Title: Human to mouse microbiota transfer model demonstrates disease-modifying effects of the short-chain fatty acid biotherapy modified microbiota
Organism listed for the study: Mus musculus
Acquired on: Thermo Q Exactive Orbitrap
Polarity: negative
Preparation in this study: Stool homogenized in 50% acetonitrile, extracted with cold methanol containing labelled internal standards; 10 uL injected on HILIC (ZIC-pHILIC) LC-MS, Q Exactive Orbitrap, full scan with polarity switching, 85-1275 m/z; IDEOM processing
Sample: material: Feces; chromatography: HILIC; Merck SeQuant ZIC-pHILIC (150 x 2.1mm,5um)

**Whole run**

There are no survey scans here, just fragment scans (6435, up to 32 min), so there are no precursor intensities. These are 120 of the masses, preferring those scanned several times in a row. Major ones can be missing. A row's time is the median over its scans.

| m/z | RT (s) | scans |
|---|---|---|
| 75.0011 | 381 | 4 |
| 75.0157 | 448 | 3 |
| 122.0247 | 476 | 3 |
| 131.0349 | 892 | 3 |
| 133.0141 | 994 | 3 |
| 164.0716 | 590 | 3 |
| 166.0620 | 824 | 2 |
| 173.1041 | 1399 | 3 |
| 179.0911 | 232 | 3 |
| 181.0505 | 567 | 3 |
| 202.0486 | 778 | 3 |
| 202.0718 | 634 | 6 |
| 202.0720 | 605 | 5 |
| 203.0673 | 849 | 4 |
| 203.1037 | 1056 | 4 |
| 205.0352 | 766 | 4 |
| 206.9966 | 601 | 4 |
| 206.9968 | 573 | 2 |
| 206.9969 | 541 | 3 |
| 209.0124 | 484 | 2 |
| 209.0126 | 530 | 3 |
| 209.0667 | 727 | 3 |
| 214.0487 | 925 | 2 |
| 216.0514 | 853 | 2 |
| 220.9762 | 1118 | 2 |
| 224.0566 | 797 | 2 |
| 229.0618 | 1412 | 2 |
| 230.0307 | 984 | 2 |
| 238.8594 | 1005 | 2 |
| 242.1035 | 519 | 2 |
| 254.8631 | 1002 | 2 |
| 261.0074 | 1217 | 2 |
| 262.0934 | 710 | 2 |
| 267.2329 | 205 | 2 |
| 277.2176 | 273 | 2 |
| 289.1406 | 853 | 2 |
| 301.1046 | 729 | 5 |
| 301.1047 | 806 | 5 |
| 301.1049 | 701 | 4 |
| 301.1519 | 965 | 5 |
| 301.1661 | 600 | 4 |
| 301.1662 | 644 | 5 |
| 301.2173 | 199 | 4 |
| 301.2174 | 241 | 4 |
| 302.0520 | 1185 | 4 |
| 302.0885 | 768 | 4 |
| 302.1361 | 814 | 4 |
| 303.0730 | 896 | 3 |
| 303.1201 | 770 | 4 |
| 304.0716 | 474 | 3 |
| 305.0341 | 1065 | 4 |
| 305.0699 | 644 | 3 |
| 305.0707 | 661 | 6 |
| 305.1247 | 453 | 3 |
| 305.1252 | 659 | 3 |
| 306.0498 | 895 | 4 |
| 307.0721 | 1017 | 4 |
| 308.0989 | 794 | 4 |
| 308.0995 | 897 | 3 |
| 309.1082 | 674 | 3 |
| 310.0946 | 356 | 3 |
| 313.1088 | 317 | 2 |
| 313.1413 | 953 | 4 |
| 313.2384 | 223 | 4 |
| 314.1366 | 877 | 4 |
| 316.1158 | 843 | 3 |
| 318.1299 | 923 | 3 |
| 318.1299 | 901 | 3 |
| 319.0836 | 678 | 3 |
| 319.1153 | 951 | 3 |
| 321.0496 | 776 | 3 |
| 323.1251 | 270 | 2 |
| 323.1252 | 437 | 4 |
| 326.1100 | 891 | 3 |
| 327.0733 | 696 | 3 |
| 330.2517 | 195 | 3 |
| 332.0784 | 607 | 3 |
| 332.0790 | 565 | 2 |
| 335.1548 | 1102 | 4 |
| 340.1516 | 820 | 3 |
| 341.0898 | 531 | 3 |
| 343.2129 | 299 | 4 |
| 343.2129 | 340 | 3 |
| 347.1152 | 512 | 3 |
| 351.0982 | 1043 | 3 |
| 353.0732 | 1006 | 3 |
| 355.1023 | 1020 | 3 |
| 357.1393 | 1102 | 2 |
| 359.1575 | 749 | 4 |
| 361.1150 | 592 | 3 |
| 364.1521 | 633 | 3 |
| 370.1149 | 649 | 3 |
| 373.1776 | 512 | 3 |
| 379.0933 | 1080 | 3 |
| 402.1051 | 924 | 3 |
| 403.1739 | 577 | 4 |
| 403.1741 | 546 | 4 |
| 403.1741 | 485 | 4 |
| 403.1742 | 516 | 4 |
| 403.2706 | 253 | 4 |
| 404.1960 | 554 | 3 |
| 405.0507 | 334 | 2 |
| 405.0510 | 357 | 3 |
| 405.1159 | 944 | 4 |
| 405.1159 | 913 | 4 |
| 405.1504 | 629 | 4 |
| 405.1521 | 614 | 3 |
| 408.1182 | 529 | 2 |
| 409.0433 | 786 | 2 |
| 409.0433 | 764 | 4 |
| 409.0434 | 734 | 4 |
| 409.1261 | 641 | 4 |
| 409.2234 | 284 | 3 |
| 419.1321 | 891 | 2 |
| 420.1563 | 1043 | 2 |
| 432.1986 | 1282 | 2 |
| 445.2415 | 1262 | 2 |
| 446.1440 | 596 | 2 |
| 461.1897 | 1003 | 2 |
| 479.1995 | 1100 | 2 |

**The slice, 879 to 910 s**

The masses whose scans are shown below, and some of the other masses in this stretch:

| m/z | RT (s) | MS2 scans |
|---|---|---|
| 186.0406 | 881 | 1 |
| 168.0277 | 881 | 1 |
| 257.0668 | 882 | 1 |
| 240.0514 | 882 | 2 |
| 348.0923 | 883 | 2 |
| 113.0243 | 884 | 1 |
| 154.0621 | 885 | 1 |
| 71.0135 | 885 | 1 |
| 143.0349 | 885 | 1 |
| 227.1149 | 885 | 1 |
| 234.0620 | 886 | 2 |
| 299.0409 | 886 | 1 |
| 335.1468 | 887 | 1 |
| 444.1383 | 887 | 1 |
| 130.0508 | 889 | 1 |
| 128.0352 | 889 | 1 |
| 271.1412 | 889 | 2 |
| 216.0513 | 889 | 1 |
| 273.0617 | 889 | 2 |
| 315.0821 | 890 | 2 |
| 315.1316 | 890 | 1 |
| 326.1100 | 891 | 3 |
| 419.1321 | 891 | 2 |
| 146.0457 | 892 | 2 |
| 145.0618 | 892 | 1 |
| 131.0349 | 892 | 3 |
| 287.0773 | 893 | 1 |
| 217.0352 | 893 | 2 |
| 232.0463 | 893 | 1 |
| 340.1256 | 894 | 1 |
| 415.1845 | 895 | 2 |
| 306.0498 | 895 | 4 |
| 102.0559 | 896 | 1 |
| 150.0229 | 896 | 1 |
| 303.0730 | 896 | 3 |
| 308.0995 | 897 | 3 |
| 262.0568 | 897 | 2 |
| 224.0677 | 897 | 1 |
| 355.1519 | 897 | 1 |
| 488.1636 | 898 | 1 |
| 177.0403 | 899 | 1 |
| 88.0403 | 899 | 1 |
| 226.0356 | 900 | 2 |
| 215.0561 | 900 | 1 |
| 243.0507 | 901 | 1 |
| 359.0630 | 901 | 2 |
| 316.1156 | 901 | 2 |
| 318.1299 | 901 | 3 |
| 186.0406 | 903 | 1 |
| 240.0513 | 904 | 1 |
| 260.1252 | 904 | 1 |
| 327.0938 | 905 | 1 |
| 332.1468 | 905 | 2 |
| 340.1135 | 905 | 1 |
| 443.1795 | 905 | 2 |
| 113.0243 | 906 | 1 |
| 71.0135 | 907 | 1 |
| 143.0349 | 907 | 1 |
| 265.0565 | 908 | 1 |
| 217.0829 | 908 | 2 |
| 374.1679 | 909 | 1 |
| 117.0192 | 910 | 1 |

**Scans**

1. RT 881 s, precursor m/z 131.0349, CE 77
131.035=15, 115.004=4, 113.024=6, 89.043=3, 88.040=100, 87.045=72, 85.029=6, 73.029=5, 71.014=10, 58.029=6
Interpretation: The ion is C5H7O4-. Much of the strong signal is not assigned to this ion.

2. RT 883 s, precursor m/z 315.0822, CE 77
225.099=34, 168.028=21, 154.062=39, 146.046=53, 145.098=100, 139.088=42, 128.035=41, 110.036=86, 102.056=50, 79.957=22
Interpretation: Small ions: 154.062 C6H8N3O2-, 146.046 C5H8NO4-, 145.098 C6H13N2O2-, 139.088 C7H11N2O-, 128.035 C5H6NO3-, 110.036 C4H4N3O-, 102.056 C4H8NO2-. No formula scored well. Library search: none. The spectrum may be mixed.

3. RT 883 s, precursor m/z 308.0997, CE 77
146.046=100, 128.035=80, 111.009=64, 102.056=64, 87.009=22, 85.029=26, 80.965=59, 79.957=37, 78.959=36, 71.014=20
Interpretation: Formula candidates: C12H22NO4S2-, score 0.72. Top candidate: [M-H]- of C12H23NO4S2. Assuming C12H22NO4S2-: fragments: 146.046 C5H8NO4-, 128.035 C5H6NO3-, 111.009 C5H3O3-, 102.056 C4H8NO2-, 87.009 C3H3O3-, 85.029 C4H5O2-, 80.965 HO3S-, 71.014 C3H3O2-. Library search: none.

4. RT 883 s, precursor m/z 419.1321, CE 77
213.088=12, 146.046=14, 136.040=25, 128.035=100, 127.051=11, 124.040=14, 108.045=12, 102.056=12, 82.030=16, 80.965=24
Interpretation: Small ions: 146.046 C5H8NO4-, 128.035 C5H6NO3-, 127.051 C5H7N2O2-, 124.040 C6H6NO2-, 108.045 C6H6NO-, 102.056 C4H8NO2-, 82.030 C4H4NO-. Formula candidates: C17H19N6O7-, score 0.28; C17H27N2O6S2-, score 0.12; C16H23N2O11-, score 0.09. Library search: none.

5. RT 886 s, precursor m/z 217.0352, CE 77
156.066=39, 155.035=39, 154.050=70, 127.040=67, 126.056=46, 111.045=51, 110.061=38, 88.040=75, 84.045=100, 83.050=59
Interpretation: Tentative composition C8H9O7-. Much of the strong signal is not assigned to this ion. The spectrum may be mixed.

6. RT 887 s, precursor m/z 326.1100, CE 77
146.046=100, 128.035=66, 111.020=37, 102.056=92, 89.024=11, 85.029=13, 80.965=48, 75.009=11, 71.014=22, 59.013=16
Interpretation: Precursor loses C6H12O6 to 146.046. Small ions: 146.046 C5H8NO4-, 128.035 C5H6NO3-, 111.020 C4H3N2O2-, 102.056 C4H8NO2-, 89.024 C3H5O3-, 85.029 C4H5O2-, 75.009 C2H3O3-, 71.014 C3H3O2-, 59.013 C2H3O2-. Formula candidates: C12H16N5O6-, score 0.37; C12H24NO5S2-, score 0.23. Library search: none.

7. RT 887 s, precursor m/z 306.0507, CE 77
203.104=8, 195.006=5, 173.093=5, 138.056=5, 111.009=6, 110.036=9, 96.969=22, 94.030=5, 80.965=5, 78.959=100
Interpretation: Likely 2'-deoxycytidine 5'-monophosphate, Nc1ccn(C2CC(O)C(COP(=O)(O)O)O2)c(=O)n1 (C9H14N3O7P, [M-H]-). Class: Pyrimidine nucleotides.
Annotated peaks: 78.959 O3P- metaphosphate; 94.030 C5H4NO-; 96.969 H2O4P- dihydrogen phosphate; 110.036 C4H4N3O-; 111.009 C5H3O3-; 138.056 C7H8NO2-; 173.093 C7H13N2O3-; 195.006 C5H8O6P-
Possible structures for C9H14N3O7P [M-H]- (probability): 2'-deoxycytidine 5'-monophosphate, Nc1ccn(C2CC(O)C(COP(=O)(O)O)O2)c(=O)n1, p=88%; something else, p=12%

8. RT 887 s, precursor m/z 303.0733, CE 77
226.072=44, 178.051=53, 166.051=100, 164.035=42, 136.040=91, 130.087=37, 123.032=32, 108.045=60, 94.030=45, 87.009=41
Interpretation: Formula candidates: C13H11N4O5-, score 0.60. Top candidate: [M-H]- of C13H12N4O5. Assuming C13H11N4O5-: fragment formulas: 178.051 C9H8NO3-, 166.051 C8H8NO3-, 164.035 C8H6NO3-, 136.040 C7H6NO2-, 108.045 C6H6NO-, 94.030 C5H4NO-, 87.009 C3H3O3-. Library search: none.

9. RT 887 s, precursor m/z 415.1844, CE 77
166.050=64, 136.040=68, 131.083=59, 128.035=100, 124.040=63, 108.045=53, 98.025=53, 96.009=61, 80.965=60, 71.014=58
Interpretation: Small ions: 131.083 C5H11N2O2-, 128.035 C5H6NO3-, 124.040 C6H6NO2-, 108.045 C6H6NO-, 98.025 C4H4NO2-, 96.009 C4H2NO2-, 71.014 C3H3O2-. Formula candidates: C18H31N4O3S2-, score 0.33. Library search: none.

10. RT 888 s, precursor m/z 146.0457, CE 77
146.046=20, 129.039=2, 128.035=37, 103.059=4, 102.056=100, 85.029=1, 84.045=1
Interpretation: The ion is C5H8NO4-.
Annotated peaks: 102.056 C4H8NO2-; 128.035 C5H6NO3-; 146.046 C5H8NO4- (precursor)

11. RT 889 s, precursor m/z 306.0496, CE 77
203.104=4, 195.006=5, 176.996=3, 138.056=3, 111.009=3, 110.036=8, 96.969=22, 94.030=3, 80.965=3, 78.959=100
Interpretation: Putatively 2'-deoxycytidine 5'-monophosphate (C9H14N3O7P, [M-H]-): Nc1ccn(C2CC(O)C(COP(=O)(O)O)O2)c(=O)n1. (Nucleosides, nucleotides, and analogues > Pyrimidine nucleotides).
Annotated peaks: 78.959 O3P- metaphosphate; 96.969 H2O4P- dihydrogen phosphate; 110.036 C4H4N3O-; 176.996 C5H6O5P-; 195.006 C5H8O6P-

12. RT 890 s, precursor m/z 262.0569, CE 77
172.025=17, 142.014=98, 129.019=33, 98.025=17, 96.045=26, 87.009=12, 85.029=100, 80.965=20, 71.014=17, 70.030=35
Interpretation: The ion is C9H12NO8-.
Annotated peaks: 70.030 C3H4NO-; 71.014 C3H3O2-; 85.029 C4H5O2-; 87.009 C3H3O3-; 96.045 C5H6NO-; 98.025 C4H4NO2-; 129.019 C5H5O4-; 142.014 C5H4NO4-; 172.025 C6H6NO5-

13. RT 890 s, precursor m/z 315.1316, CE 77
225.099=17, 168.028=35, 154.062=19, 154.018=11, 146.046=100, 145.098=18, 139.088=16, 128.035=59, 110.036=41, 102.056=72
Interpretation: Small ions: 154.062 C6H8N3O2-, 146.046 C5H8NO4-, 145.098 C6H13N2O2-, 139.088 C7H11N2O-, 128.035 C5H6NO3-, 110.036 C4H4N3O-, 102.056 C4H8NO2-. No formula scored well. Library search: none. The spectrum may be mixed.

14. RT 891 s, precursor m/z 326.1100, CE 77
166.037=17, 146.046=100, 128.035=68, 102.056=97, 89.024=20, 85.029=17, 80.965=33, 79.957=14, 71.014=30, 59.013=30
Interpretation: Precursor loses C6H12O6 to 146.046. Small ions: 146.046 C5H8NO4-, 128.035 C5H6NO3-, 102.056 C4H8NO2-, 89.024 C3H5O3-, 85.029 C4H5O2-, 71.014 C3H3O2-, 59.013 C2H3O2-. Formula candidates: C12H24NO5S2-, score 0.25. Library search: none.

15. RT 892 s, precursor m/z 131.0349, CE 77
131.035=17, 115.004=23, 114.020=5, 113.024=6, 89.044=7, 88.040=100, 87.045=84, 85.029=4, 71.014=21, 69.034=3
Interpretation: The ion is C5H7O4-.
Annotated peaks: 71.014 C3H3O2-; 85.029 C4H5O2-; 87.045 C4H7O2-; 113.024 C5H5O3-; 115.004 C4H3O4-; 131.035 C5H7O4- (precursor)

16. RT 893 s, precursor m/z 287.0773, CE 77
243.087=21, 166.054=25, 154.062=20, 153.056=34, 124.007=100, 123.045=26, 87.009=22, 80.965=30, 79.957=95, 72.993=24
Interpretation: Precursor loses CO2 to 243.087. Small ions: 154.062 C6H8N3O2-, 153.056 C8H9O3-, 123.045 C7H7O2-, 87.009 C3H3O3-, 72.993 C2HO3-. No formula scored well. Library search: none.

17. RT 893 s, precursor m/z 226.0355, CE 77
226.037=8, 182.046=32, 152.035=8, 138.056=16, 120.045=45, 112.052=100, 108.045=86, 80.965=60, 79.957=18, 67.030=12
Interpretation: Ion C9H8NO6-, likely [M-H]- of C9H9NO6; structure open.

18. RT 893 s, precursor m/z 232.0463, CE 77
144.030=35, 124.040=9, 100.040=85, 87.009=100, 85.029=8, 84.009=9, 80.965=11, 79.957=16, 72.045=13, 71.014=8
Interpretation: The ion is C8H10NO7-. Class: Carboxylic acids and derivatives.
Annotated peaks: 71.014 C3H3O2-; 72.045 C3H6NO-; 84.009 C3H2NO2-; 85.029 C4H5O2-; 87.009 C3H3O3-; 100.040 C4H6NO2-; 124.040 C6H6NO2-; 144.030 C5H6NO4-

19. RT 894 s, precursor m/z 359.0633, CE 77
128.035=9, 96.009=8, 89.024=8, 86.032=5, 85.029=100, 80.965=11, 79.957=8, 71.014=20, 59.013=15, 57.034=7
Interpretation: Formula candidates: C15H11N4O7-, score 0.61. Top candidate: [M-H]- of C15H12N4O7. Assuming C15H11N4O7-: assigned ions: 128.035 C5H6NO3-, 96.009 C4H2NO2-, 89.024 C3H5O3-, 85.029 C4H5O2-, 71.014 C3H3O2-, 59.013 C2H3O2-, 57.034 C3H5O-. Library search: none.

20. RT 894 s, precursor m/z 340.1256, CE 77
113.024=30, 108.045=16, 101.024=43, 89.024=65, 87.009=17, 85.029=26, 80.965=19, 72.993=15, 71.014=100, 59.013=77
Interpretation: Level 3: related to the [M-H]- ion of Palatinose, O=C(CO)C(O)C(O)C(O)COC1OC(CO)C(O)C(O)C1O, with +HN -O (-0.9840 Da). Likely C12H23NO10, observed as [M-H]-. The formula is firmer than the structure.
Annotated peaks: 59.013 C2H3O2-; 71.014 C3H3O2-; 72.993 C2HO3-; 85.029 C4H5O2-; 87.009 C3H3O3-; 89.024 C3H5O3-; 101.024 C4H5O3-; 113.024 C5H5O3-

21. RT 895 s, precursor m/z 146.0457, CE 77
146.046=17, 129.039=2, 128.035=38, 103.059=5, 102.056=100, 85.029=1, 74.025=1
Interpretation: The ion is C5H8NO4-. Class: Carboxylic acids and derivatives.
Annotated peaks: 102.056 C4H8NO2-; 128.035 C5H6NO3-; 146.046 C5H8NO4- (precursor)

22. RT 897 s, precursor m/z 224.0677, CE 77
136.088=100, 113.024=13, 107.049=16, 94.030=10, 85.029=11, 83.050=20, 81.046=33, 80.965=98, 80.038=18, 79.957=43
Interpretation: Tentative composition C9H10N3O4-.
Annotated peaks: 80.038 C4H4N2-•; 81.046 C4H5N2-; 83.050 C5H7O-; 85.029 C4H5O2-; 94.030 C5H4NO-; 107.049 C5H5N3-•; 113.024 C5H5O3-; 136.088 C7H10N3-

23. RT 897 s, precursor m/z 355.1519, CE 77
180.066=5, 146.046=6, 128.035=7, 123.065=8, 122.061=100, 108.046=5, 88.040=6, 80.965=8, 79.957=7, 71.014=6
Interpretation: Small ions: 146.046 C5H8NO4-, 128.035 C5H6NO3-, 122.061 C7H8NO-, 108.046 C6H6NO-, 88.040 C3H6NO2-, 71.014 C3H3O2-. No formula scored well. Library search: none.

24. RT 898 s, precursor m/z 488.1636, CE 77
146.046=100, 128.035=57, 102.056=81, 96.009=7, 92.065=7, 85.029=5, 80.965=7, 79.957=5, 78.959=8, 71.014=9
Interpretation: Small ions: 146.046 C5H8NO4-, 128.035 C5H6NO3-, 102.056 C4H8NO2-, 96.009 C4H2NO2-, 85.029 C4H5O2-, 71.014 C3H3O2-. No formula scored well. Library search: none.

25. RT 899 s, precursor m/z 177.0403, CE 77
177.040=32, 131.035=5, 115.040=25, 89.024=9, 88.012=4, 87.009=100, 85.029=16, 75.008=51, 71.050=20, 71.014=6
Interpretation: The ion is C6H9O6-.
Annotated peaks: 71.014 C3H3O2-; 71.050 C4H7O-; 75.008 C2H3O3-; 85.029 C4H5O2-; 87.009 C3H3O3-; 89.024 C3H5O3-; 115.040 C5H7O3-; 131.035 C5H7O4-; 177.040 C6H9O6- (precursor)

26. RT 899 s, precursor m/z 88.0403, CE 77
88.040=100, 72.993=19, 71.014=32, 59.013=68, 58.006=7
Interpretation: Ion C3H6NO2-, likely [M-H]- of C3H7NO2; structure open.
Annotated peaks: 59.013 C2H3O2-; 71.014 C3H3O2-; 88.040 C3H6NO2- (precursor)
Possible structures for C3H7NO2 [M-H]- (probability): Alanine, CC(N)C(=O)O, p=21%; beta-Alanine, NCCC(=O)O, p=7%; something else, p=72%

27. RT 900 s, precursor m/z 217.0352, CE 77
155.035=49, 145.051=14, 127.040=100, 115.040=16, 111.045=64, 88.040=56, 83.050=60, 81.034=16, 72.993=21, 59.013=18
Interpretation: Ion C8H9O7-, likely [M-H]- of C8H10O7; structure open.
Annotated peaks: 59.013 C2H3O2-; 72.993 C2HO3-; 81.034 C5H5O-; 83.050 C5H7O-; 111.045 C6H7O2-; 115.040 C5H7O3-; 127.040 C6H7O3-; 145.051 C6H9O4-; 155.035 C7H7O4-
Possible structures for C8H10O7 [M-H]- (probability): 1-hydroxypent-2-ene-1,2,5-tricarboxylic acid, O=C(O)CCC=C(C(=O)O)C(O)C(=O)O, p=10%; O=C(O)CCC(CC(=O)C(=O)O)C(=O)O (in silico), p=6%; 3-(carboxymethyl)-2-oxohexanedioic acid, O=C(O)CCC(CC(=O)O)C(=O)C(=O)O, p=5%; O=C1CCC(CC(O)C(=O)O)(C(=O)O)O1 (in silico), p=3%; something else, p=76%

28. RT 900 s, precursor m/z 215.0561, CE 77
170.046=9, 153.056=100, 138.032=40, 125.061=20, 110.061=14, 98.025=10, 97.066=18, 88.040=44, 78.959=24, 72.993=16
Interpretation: The ion is C9H11O6-.
Annotated peaks: 72.993 C2HO3-; 97.066 C6H9O-; 125.061 C7H9O2-; 138.032 C7H6O3-•; 153.056 C8H9O3-

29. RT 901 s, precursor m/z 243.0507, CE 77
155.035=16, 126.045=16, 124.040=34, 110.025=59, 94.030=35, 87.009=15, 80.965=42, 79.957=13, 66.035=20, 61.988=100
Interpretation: Tentative composition C10H11O7-. Much of the strong signal is not assigned to this ion.

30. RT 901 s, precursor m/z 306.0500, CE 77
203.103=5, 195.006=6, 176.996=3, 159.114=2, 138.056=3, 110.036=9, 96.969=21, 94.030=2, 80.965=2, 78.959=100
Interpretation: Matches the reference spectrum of 2'-deoxycytidine 5'-monophosphate. Formula C9H14N3O7P, ion [M-H]-, structure Nc1ccn(C2CC(O)C(COP(=O)(O)O)O2)c(=O)n1.
Annotated peaks: 78.959 O3P- metaphosphate; 96.969 H2O4P- dihydrogen phosphate; 110.036 C4H4N3O-; 176.996 C5H6O5P-; 195.006 C5H8O6P-

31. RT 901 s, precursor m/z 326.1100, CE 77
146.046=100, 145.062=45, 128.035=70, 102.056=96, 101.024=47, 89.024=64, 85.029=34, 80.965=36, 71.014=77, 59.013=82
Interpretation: Precursor loses C6H12O6 to 146.046. Formula candidates: C12H16N5O6-, score 0.82. Top candidate: [M-H]- of C12H17N5O6. Assuming C12H16N5O6-: assigned ions: 146.046 C5H8NO4-, 145.062 C5H9N2O3-, 128.035 C5H6NO3-, 102.056 C4H8NO2-, 101.024 C4H5O3-, 89.024 C3H5O3-, 85.029 C4H5O2-, 71.014 C3H3O2-, 59.013 C2H3O2-. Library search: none.

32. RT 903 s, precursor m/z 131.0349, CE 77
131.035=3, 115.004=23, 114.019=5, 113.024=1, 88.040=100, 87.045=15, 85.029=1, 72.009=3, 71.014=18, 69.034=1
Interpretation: The ion is C5H7O4-. Much of the strong signal is not assigned to this ion.

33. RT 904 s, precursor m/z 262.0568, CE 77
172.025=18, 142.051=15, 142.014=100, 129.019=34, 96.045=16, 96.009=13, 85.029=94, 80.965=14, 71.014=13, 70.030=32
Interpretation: The ion is C9H12NO8-.
Annotated peaks: 70.030 C3H4NO-; 71.014 C3H3O2-; 85.029 C4H5O2-; 96.009 C4H2NO2-; 96.045 C5H6NO-; 129.019 C5H5O4-; 142.014 C5H4NO4-; 142.051 C6H8NO3-; 172.025 C6H6NO5-

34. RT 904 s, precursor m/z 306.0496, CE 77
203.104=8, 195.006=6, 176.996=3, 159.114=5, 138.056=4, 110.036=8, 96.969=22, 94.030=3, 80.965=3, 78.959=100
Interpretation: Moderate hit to 2'-deoxycytidine 5'-monophosphate, Nc1ccn(C2CC(O)C(COP(=O)(O)O)O2)c(=O)n1; C9H14N3O7P as [M-H]-. The formula is firmer than the structure.
Annotated peaks: 78.959 O3P-; 96.969 H2O4P-; 110.036 C4H4N3O-; 176.996 C5H6O5P-; 195.006 C5H8O6P-

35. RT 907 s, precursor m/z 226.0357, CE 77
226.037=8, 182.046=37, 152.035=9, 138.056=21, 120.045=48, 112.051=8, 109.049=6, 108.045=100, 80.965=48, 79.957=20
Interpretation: Ion C9H8NO6-, likely [M-H]- of C9H9NO6; structure open.
Annotated peaks: 108.045 C6H6NO-; 120.045 C7H6NO-; 138.056 C7H8NO2-; 152.035 C7H6NO3-; 182.046 C8H8NO4-; 226.037 C9H8NO6- (precursor)

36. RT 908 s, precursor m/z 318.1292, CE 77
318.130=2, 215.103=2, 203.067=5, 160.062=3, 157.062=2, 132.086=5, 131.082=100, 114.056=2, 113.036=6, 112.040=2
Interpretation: Tentative composition C12H20N3O7-.
Annotated peaks: 113.036 C4H5N2O2-; 131.082 C5H11N2O2-; 203.067 C7H11N2O5-; 318.130 C12H20N3O7- (precursor)

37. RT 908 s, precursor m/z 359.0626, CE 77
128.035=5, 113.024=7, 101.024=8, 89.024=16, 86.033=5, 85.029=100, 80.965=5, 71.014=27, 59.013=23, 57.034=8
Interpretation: Ion C14H15O11-, likely [M-H]- of C14H16O11; structure open. Class: Organooxygen compounds.
Annotated peaks: 57.034 C3H5O-; 59.013 C2H3O2-; 71.014 C3H3O2-; 85.029 C4H5O2-; 89.024 C3H5O3-; 101.024 C4H5O3-; 113.024 C5H5O3-
Possible structures for C14H16O11 [M-H]- (probability): COc1cc(C(=O)OC(C(=O)O)C(O)C(O)C(O)C(=O)O)ccc1O (in silico), p=19%; something else, p=81%

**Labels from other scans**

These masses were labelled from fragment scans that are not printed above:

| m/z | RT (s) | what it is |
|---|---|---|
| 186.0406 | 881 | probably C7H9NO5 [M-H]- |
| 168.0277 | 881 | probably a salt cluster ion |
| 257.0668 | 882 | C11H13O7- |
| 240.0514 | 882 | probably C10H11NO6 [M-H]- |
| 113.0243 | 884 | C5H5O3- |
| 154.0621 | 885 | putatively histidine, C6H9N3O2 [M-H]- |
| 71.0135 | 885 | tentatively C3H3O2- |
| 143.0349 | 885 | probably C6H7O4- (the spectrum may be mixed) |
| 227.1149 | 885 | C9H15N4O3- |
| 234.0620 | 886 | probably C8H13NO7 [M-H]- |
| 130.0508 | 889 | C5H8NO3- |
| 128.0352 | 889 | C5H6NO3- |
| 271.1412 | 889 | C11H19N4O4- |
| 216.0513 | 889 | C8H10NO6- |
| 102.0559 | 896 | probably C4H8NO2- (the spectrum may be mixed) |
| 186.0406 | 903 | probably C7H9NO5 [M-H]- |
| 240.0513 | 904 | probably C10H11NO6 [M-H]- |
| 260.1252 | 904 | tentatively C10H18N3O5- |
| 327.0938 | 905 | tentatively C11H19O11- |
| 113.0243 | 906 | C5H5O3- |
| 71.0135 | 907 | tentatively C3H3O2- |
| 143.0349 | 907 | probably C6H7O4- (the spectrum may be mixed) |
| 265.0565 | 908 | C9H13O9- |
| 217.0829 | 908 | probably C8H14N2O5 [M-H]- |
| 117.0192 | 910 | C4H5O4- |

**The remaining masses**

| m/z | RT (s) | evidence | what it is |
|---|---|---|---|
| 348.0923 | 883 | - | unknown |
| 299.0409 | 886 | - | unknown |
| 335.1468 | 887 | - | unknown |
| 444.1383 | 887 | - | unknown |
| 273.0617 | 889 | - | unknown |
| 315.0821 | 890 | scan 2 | unknown |
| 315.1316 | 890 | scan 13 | unknown |
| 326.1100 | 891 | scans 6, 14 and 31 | unknown |
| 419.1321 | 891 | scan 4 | unknown |
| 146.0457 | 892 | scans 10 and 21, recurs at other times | C5H8NO4- (perhaps background, or a peak's tail) |
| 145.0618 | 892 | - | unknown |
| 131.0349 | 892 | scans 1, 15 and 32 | probably C5H7O4- (the spectrum may be mixed) |
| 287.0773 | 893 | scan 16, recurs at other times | unknown (perhaps background, or a peak's tail) |
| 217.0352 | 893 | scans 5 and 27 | probably C8H10O7 [M-H]- |
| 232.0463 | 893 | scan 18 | C8H10NO7- |
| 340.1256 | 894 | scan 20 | probably C12H23NO10 [M-H]- |
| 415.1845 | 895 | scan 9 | unknown |
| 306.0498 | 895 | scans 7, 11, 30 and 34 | likely 2'-deoxycytidine 5'-monophosphate, C9H14N3O7P [M-H]- |
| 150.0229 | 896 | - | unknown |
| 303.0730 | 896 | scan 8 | unknown |
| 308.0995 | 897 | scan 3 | unknown |
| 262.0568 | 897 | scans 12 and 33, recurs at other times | C9H12NO8- (perhaps background, or a peak's tail) |
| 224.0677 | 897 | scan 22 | tentatively C9H10N3O4- |
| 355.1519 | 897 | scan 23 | unknown |
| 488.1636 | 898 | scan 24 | unknown |
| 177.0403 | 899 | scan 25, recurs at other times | C6H9O6- (perhaps background, or a peak's tail) |
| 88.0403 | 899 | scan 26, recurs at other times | probably C3H7NO2 [M-H]- (perhaps background, or a peak's tail) |
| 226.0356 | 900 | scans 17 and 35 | probably C9H9NO6 [M-H]- |
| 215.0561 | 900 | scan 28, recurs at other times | C9H11O6- (perhaps background, or a peak's tail) |
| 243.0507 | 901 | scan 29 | tentatively C10H11O7- (the spectrum may be mixed) |
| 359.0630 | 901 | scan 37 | probably C14H16O11 [M-H]- |
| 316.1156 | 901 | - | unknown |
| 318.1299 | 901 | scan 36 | tentatively C12H20N3O7- |
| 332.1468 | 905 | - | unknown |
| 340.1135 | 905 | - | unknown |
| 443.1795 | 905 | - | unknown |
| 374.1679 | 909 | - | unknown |